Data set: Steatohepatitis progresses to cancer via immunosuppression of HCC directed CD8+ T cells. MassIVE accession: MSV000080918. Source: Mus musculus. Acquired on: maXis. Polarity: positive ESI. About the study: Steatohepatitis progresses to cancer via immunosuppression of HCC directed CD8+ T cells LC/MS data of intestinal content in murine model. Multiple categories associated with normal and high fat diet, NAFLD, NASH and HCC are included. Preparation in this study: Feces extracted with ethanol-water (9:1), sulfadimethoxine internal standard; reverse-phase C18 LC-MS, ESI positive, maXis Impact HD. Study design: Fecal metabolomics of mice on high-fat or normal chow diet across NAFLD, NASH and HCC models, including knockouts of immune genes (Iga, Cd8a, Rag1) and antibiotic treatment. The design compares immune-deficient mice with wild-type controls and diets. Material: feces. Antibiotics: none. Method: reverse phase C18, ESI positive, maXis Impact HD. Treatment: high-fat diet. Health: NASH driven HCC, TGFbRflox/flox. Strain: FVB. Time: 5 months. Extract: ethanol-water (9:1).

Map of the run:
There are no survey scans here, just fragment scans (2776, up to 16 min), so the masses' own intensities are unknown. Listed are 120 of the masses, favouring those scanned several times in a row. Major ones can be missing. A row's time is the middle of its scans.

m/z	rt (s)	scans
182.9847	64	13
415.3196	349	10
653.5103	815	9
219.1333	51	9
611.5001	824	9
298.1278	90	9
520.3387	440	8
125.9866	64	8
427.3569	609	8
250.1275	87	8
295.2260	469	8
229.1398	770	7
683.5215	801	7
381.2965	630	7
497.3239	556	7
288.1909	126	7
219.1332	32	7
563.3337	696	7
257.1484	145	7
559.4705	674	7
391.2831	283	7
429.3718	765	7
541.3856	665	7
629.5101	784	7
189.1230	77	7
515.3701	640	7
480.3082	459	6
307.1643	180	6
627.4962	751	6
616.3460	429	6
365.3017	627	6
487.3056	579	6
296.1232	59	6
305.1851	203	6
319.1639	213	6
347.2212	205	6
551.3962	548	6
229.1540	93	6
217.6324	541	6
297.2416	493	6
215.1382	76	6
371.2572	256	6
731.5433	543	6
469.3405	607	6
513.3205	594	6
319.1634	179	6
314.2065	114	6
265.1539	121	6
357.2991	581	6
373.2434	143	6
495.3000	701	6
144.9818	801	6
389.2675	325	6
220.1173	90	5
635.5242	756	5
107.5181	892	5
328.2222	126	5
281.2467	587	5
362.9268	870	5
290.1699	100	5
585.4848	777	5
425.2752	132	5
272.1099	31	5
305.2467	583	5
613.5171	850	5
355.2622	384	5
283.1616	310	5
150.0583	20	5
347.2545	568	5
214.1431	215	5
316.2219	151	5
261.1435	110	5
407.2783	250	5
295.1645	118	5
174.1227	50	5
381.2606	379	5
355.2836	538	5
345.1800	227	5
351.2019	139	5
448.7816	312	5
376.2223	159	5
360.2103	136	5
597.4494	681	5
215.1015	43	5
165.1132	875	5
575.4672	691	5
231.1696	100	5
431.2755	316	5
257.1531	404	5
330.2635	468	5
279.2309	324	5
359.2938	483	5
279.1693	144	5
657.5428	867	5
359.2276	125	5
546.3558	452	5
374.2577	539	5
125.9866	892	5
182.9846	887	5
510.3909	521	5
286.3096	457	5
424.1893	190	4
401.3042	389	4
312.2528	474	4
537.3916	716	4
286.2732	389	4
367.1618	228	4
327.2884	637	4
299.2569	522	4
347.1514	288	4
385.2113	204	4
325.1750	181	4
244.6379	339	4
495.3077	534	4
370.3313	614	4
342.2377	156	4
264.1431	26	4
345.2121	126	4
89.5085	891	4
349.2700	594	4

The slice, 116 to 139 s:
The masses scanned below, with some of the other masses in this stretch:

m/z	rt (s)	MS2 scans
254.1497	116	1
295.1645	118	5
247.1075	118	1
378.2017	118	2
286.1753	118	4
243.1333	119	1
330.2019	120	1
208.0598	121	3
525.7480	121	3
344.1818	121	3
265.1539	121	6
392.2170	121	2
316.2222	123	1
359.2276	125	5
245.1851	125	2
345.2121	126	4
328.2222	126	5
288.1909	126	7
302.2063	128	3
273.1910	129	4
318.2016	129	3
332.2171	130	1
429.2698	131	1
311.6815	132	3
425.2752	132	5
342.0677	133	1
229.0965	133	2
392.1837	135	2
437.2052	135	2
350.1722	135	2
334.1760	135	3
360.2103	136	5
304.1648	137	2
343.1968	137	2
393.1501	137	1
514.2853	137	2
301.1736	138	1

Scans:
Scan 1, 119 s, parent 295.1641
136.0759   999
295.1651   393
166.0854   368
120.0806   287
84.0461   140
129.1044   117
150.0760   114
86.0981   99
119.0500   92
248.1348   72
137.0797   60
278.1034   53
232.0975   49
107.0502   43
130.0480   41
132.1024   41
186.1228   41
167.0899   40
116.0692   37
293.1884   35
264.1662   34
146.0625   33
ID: Tentatively H-Tyr-Leu-OH, CC(C)CC(NC(=O)C(N)Cc1ccc(O)cc1)C(=O)O or a related isomer (C15H22N2O4, [M+H]+). A better scan would help confirm this. Estimated probability 0.54.
Annotated peaks:
  m/z 119.0500 C8H7O+
  m/z 120.0806 C8H10N+
  m/z 132.1024 C6H14NO2+
  m/z 136.0759 C8H10NO+
  m/z 150.0760 C5H12NO4+
  m/z 166.0854 C9H12NO2+
  m/z 232.0975 C13H14NO3+
  m/z 295.1651 C15H23N2O4+ (precursor)
Ranked candidates for C15H22N2O4 [M+H]+:
  H-Tyr-Leu-OH, CC(C)CC(NC(=O)C(N)Cc1ccc(O)cc1)C(=O)O 7%
  H-Tyr-Ile-OH, CCC(C)C(NC(=O)C(N)Cc1ccc(O)cc1)C(=O)O 3%
  other 90%

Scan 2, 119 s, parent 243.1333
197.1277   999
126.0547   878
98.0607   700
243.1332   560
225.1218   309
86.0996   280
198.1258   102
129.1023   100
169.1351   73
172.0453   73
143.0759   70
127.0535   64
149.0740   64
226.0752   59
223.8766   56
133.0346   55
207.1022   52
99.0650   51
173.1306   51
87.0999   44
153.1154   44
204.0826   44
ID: Ion C11H19N2O4+, likely [M+H]+ of C11H18N2O4; structure open. A better scan would help confirm this. Estimated probability 0.71.
Annotated peaks:
  m/z 98.0607 C5H8NO+
  m/z 126.0547 C6H8NO2+
  m/z 127.0535 C10H7+
  m/z 129.1023 C6H13N2O+
  m/z 197.1277 C10H17N2O2+
  m/z 243.1332 C11H19N2O4+ (precursor)

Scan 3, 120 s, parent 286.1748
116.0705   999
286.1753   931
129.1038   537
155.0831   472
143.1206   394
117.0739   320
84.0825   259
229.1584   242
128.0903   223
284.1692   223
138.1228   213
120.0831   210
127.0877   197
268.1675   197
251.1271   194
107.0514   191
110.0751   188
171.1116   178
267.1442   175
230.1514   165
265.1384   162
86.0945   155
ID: Composition C13H24N3O4+; not identified further. Much of the strong signal is not assigned to this ion.

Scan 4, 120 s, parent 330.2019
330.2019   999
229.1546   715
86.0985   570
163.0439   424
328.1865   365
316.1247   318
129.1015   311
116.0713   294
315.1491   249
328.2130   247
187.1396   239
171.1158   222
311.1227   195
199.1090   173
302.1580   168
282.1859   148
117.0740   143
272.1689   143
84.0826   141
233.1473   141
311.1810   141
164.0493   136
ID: Tentative composition C15H28N3O5+. A better scan would help confirm this.

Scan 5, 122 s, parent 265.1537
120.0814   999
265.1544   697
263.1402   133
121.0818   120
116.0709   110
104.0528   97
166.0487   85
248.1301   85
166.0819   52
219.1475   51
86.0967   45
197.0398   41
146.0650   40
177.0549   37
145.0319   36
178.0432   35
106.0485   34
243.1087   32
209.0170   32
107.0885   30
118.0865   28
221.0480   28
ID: Ion C14H21N2O3+, likely [M+H]+ of C14H20N2O3; structure open. Estimated probability 0.97.
Annotated peaks:
  m/z 86.0967 C5H12N+
  m/z 116.0709 C5H10NO2+
  m/z 120.0814 C8H10N+
  m/z 166.0487 C8H8NO3+
  m/z 265.1544 C14H21N2O3+ (precursor)

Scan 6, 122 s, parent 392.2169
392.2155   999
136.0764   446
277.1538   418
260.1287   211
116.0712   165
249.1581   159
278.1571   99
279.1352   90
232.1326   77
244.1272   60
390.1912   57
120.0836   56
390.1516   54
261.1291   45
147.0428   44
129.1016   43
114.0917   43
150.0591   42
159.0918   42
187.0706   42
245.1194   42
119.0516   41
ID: Tentatively Leu-Tyr-Pro, CC(C)CC(N)C(=O)NC(Cc1ccc(O)cc1)C(=O)N1CCCC1C(=O)O or a related isomer (C20H29N3O5, [M+H]+). Estimated probability 0.51.
Annotated peaks:
  m/z 114.0917 C6H12NO+
  m/z 116.0712 C5H10NO2+
  m/z 129.1016 C6H13N2O+
  m/z 136.0764 C8H10NO+
  m/z 159.0918 C10H11N2+
  m/z 187.0706 C7H11N2O4+
  m/z 232.1326 C14H18NO2+
  m/z 260.1287 C15H18NO3+
  m/z 277.1538 C15H21N2O3+
  m/z 279.1352 C17H17N3O+•
  m/z 392.2155 C20H30N3O5+ (precursor)
Ranked candidates for C20H29N3O5 [M+H]+:
  Leu-Tyr-Pro, CC(C)CC(N)C(=O)NC(Cc1ccc(O)cc1)C(=O)N1CCCC1C(=O)O 8%
  Ile-Tyr-Pro, CCC(C)C(N)C(=O)NC(Cc1ccc(O)cc1)C(=O)N1CCCC1C(=O)O 5%
  Tyr-Ile-Pro, CCC(C)C(NC(=O)C(N)Cc1ccc(O)cc1)C(=O)N1CCCC1C(=O)O 4%
  Tyr-Leu-Pro, CC(C)CC(NC(=O)C(N)Cc1ccc(O)cc1)C(=O)N1CCCC1C(=O)O 4%
  NCCCCCC(=O)NC(Cc1ccc(O)cc1)C(=O)N1CCCC1C(=O)O (in silico) 3%
  other 76%

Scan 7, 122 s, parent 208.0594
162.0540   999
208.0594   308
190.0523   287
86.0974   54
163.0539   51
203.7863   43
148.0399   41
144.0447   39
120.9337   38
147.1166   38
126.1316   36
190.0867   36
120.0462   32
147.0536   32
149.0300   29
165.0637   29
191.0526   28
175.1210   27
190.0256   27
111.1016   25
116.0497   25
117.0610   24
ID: Tentative composition C10H10NO4+. A better scan would help confirm this. Estimated probability 0.89.
Annotated peaks:
  m/z 148.0399 C8H6NO2+
  m/z 162.0540 C9H8NO2+
  m/z 208.0594 C10H10NO4+ (precursor)

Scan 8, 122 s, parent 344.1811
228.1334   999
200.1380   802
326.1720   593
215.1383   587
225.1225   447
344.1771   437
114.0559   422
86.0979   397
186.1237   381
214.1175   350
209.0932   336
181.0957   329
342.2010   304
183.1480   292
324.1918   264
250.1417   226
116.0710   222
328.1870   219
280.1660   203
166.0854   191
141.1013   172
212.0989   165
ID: Tentative composition C15H26N3O6+. Estimated probability 0.65.
Annotated peaks:
  m/z 116.0710 C5H10NO2+
  m/z 141.1013 C7H13N2O+
  m/z 166.0854 C9H12NO2+
  m/z 183.1480 C10H19N2O+
  m/z 186.1237 C8H16N3O2+
  m/z 214.1175 C9H16N3O3+
  m/z 215.1383 C10H19N2O3+
  m/z 225.1225 C11H17N2O3+
  m/z 228.1334 C10H18N3O3+
  m/z 280.1660 C14H22N3O3+
  m/z 326.1720 C15H24N3O5+
  m/z 344.1771 C15H26N3O6+ (precursor)

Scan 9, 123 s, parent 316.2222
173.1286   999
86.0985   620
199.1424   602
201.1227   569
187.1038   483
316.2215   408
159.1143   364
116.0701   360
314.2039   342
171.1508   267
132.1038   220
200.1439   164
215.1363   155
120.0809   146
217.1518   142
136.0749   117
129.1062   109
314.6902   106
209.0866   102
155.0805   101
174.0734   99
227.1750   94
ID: Tentative composition C15H30N3O4+. A better scan would help confirm this.

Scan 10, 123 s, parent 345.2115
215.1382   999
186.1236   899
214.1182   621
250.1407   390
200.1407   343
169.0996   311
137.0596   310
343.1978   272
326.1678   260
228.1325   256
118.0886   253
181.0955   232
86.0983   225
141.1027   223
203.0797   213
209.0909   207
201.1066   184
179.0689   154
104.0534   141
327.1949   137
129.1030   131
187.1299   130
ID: Ion C15H29N4O5+, likely [M+H]+ of C15H28N4O5; structure open. A better scan would help confirm this. Estimated probability 0.88.
Annotated peaks:
  m/z 129.1030 C6H13N2O+
  m/z 137.0596 C8H9O2+
  m/z 141.1027 C7H13N2O+
  m/z 179.0689 C8H9N3O2+•
  m/z 186.1236 C8H16N3O2+
  m/z 214.1182 C9H16N3O3+
  m/z 215.1382 C10H19N2O3+
Ranked candidates for C15H28N4O5 [M+H]+:
  Asn-Val-Ile, CCC(C)C(NC(=O)C(NC(=O)C(N)CC(N)=O)C(C)C)C(=O)O 6%
  Val-Asn-Leu, CC(C)CC(NC(=O)C(CC(N)=O)NC(=O)C(N)C(C)C)C(=O)O 4%
  Asn-Val-Leu, CC(C)CC(NC(=O)C(NC(=O)C(N)CC(N)=O)C(C)C)C(=O)O 3%
  other 87%

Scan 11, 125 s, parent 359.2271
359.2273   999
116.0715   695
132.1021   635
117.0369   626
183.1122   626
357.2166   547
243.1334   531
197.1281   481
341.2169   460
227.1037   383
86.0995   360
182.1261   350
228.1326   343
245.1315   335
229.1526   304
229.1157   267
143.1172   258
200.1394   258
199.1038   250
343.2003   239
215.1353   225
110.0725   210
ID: Composition C16H31N4O5+; not identified further. A better scan would help confirm this.

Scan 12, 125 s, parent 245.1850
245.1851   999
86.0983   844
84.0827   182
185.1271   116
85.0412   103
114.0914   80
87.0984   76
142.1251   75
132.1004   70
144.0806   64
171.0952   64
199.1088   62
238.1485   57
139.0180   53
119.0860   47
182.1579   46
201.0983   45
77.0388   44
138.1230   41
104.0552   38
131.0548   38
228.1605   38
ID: Ion C12H25N2O3+, likely [M+H]+ of C12H24N2O3; structure open. Much of the strong signal is not assigned to this ion.

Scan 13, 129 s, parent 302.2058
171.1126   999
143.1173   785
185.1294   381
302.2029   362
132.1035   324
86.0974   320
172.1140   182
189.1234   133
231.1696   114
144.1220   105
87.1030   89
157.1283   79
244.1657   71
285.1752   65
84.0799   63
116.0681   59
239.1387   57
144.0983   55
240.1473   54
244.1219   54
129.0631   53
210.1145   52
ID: Ion C14H28N3O4+, likely [M+H]+ of C14H27N3O4; structure open. A better scan would help confirm this. Estimated probability 0.91.
Annotated peaks:
  m/z 84.0799 C5H10N+
  m/z 143.1173 C7H15N2O+
  m/z 171.1126 C8H15N2O2+
  m/z 189.1234 C8H17N2O3+
  m/z 231.1696 C11H23N2O3+
  m/z 239.1387 C12H19N2O3+
  m/z 244.1657 C11H22N3O3+
Ranked candidates for C14H27N3O4 [M+H]+:
  Ala-Leu-Val, CC(C)CC(NC(=O)C(C)N)C(=O)NC(C(=O)O)C(C)C 16%
  Ala-Ile-Val, CCC(C)C(NC(=O)C(C)N)C(=O)NC(C(=O)O)C(C)C 8%
  Ala-Val-Leu, CC(C)CC(NC(=O)C(NC(=O)C(C)N)C(C)C)C(=O)O 3%
  other 73%

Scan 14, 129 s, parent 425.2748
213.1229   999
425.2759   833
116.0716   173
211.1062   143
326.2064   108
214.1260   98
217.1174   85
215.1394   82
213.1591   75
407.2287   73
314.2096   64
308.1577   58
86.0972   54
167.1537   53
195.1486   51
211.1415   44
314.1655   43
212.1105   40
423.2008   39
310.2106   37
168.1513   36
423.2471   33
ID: Tentative composition C21H37N4O5+. Estimated probability 0.71.
Annotated peaks:
  m/z 86.0972 C5H12N+
  m/z 167.1537 C10H19N2+
  m/z 195.1486 C11H19N2O+
  m/z 213.1229 C10H17N2O3+
  m/z 213.1591 C11H21N2O2+
  m/z 215.1394 C10H19N2O3+
  m/z 217.1174 C9H17N2O4+
  m/z 326.2064 C16H28N3O4+
  m/z 425.2759 C21H37N4O5+ (precursor)
Ranked candidates for C21H36N4O5 [M+H]+:
  CC(C)CC(N)C(=O)NC(C(=O)N1CCCC1C(=O)N1CCCC1C(=O)O)C(C)C 10%
  CCC(C)C(N)C(=O)NC(C(=O)N1CCCC1C(=O)N1CCCC1C(=O)O)C(C)C (in silico) 3%
  other 87%

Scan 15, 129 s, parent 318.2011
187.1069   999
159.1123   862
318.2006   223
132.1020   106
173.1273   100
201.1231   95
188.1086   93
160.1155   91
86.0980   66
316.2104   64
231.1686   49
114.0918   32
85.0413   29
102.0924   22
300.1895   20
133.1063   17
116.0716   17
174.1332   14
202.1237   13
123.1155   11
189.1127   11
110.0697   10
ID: Ion C14H28N3O5+, likely [M+H]+ of C14H27N3O5; structure open. Estimated probability 0.97. Class: Carboxylic acids and derivatives.
Annotated peaks:
  m/z 132.1020 C6H14NO2+
  m/z 159.1123 C7H15N2O2+
  m/z 173.1273 C8H17N2O2+
  m/z 187.1069 C8H15N2O3+
  m/z 201.1231 C9H17N2O3+
  m/z 318.2006 C14H28N3O5+ (precursor)
Ranked candidates for C14H27N3O5 [M+H]+:
  Ser-Val-Leu, CC(C)CC(NC(=O)C(NC(=O)C(N)CO)C(C)C)C(=O)O 25%
  Ser-Val-Ile, CCC(C)C(NC(=O)C(NC(=O)C(N)CO)C(C)C)C(=O)O 12%
  other 63%

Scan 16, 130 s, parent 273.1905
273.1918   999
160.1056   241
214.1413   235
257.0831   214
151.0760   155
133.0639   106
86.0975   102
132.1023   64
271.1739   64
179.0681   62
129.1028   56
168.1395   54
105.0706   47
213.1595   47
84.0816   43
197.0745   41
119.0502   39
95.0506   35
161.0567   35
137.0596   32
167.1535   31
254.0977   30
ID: Tentative composition C12H25N4O3+. A better scan would help confirm this.

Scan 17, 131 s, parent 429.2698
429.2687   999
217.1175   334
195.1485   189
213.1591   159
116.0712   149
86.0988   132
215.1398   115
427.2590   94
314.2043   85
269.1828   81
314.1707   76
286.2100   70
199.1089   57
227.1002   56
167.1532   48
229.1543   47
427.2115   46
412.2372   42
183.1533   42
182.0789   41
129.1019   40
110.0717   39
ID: Ion C20H37N4O6+, likely [M+H]+ of C20H36N4O6; structure open. Estimated probability 0.81.
Annotated peaks:
  m/z 110.0717 C5H8N3+
  m/z 116.0712 C5H10NO2+
  m/z 129.1019 C6H13N2O+
  m/z 167.1532 C10H19N2+
  m/z 195.1485 C11H19N2O+
  m/z 213.1591 C11H21N2O2+
  m/z 215.1398 C10H19N2O3+
  m/z 217.1175 C9H17N2O4+
  m/z 229.1543 C11H21N2O3+
  m/z 269.1828 C9H25N4O5+
  m/z 314.1707 C14H24N3O5+
  m/z 429.2687 C20H37N4O6+ (precursor)

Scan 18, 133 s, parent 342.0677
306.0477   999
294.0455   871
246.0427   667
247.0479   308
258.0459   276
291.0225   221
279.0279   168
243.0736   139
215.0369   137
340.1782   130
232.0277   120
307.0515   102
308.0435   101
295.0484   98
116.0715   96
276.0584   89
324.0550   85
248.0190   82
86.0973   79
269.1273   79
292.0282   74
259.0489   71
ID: Mass differences fit 2 H2O to 306.0477. No formula scored well. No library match.

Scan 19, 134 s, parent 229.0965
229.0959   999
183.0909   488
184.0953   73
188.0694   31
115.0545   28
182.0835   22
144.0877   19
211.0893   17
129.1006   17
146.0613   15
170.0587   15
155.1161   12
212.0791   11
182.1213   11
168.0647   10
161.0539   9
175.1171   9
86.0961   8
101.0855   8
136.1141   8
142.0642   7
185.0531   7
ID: [M+H]+ of C13H12N2O2; best candidate, uncertain: CC1=NC(C(=O)O)Cc2c1[nH]c1ccccc21. A better scan would help confirm this. Estimated probability 0.56.
Annotated peaks:
  m/z 115.0545 C9H7+
  m/z 183.0909 C12H11N2+
  m/z 188.0694 C11H10NO2+
  m/z 229.0959 C13H13N2O2+ (precursor)
Ranked candidates for C13H12N2O2 [M+H]+:
  CC1=NC(C(=O)O)Cc2c1[nH]c1ccccc21 56%
  other 44%

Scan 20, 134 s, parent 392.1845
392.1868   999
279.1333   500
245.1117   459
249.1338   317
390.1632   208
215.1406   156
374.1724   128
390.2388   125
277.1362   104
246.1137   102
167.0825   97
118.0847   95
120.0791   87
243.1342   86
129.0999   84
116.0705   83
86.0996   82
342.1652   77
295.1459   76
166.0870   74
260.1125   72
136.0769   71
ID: Low-mass fragments fit 116.0705 C5H10NO2+. Formula candidates: C16H30N3O6S+ 0.10. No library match.

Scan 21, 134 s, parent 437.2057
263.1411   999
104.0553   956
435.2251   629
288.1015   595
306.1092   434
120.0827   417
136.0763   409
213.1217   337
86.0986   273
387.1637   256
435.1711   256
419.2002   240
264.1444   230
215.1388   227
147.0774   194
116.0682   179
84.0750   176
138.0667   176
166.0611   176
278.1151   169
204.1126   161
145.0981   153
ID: Low-mass fragments fit 136.0763 C8H10NO+. Possible markers: 136.0763 (tyrosine immonium). No formula scored well. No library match.

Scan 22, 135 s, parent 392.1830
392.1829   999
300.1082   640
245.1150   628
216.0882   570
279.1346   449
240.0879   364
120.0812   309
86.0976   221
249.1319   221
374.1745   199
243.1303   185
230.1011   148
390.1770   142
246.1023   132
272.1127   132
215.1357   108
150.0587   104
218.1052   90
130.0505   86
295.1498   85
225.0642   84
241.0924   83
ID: Low-mass fragments fit 120.0812 C8H10N+. Possible markers: 120.0812 (phenylalanine immonium). No formula scored well. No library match.

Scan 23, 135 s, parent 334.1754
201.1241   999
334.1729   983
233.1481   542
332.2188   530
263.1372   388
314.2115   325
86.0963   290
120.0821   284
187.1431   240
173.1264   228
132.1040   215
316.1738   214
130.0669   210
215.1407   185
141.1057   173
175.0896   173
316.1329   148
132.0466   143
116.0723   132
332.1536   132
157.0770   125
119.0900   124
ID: Low-mass fragments fit 86.0963 C5H12N+. Possible markers: 86.0963 (leucine or isoleucine immonium). No formula scored well. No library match.

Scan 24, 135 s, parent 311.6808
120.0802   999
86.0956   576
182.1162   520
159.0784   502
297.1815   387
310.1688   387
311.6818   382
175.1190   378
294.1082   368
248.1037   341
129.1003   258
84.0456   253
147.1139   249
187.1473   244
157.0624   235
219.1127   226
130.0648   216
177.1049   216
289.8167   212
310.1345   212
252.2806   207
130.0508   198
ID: Low-mass fragments fit 86.0956 C5H12N+. Possible markers: 86.0956 (leucine or isoleucine immonium). No formula scored well. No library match.

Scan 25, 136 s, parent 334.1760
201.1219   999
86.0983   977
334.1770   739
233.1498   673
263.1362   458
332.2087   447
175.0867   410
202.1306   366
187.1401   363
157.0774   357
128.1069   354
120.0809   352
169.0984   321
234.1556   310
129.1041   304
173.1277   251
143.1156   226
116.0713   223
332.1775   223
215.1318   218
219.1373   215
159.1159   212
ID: Composition C17H24N3O4+; not identified further. A better scan would help confirm this.

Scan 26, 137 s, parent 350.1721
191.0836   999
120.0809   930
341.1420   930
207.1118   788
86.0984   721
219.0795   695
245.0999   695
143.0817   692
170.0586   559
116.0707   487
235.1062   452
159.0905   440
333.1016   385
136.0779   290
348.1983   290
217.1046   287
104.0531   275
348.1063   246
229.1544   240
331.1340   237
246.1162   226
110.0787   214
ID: Ion C14H28N3O5S+, likely [M+H]+ of C14H27N3O5S; structure open. A better scan would help confirm this. Estimated probability 0.76.
Annotated peaks:
  m/z 104.0531 C4H10NS+
  m/z 116.0707 C5H10NO2+
  m/z 120.0809 C8H10N+
  m/z 143.0817 C6H11N2O2+
  m/z 159.0905 C10H11N2+
  m/z 170.0586 C3H12N3O3S+
  m/z 207.1118 C11H15N2O2+
  m/z 219.0795 C8H15N2O3S+
  m/z 229.1544 C11H21N2O3+
  m/z 245.0999 C9H15N3O5+•
  m/z 246.1162 C11H20NO3S+

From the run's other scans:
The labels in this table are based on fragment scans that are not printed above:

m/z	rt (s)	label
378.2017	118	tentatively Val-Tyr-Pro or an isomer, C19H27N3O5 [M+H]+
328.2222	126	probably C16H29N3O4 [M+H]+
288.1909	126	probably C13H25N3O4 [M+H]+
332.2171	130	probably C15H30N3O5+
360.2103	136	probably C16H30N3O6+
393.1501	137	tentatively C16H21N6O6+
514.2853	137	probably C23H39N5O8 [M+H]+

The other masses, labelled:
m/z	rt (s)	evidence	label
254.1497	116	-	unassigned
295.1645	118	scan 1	tentatively H-Tyr-Leu-OH or an isomer, C15H22N2O4 [M+H]+
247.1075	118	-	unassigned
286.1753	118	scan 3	probably C13H24N3O4+ (the spectrum may be mixed)
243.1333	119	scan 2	probably C11H18N2O4 [M+H]+
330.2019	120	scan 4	tentatively C15H28N3O5+
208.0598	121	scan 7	tentatively C10H10NO4+
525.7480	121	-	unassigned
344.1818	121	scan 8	tentatively C15H26N3O6+
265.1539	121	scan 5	probably C14H20N2O3 [M+H]+
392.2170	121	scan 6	tentatively Leu-Tyr-Pro or an isomer, C20H29N3O5 [M+H]+
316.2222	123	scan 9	tentatively C15H30N3O4+
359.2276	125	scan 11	probably C16H31N4O5+
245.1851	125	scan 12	probably C12H24N2O3 [M+H]+ (the spectrum may be mixed)
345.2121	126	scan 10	probably C15H28N4O5 [M+H]+
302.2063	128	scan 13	probably C14H27N3O4 [M+H]+
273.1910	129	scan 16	tentatively C12H25N4O3+
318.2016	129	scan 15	probably C14H27N3O5 [M+H]+
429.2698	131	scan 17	probably C20H36N4O6 [M+H]+
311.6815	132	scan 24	unassigned
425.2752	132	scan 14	tentatively C21H37N4O5+
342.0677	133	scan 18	unassigned
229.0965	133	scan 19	tentatively CC1=NC(C(=O)O)Cc2c1[nH]c1ccccc21, C13H12N2O2 [M+H]+
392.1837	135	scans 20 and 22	unassigned
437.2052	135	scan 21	unassigned
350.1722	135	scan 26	probably C14H27N3O5S [M+H]+
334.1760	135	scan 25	probably C17H24N3O4+
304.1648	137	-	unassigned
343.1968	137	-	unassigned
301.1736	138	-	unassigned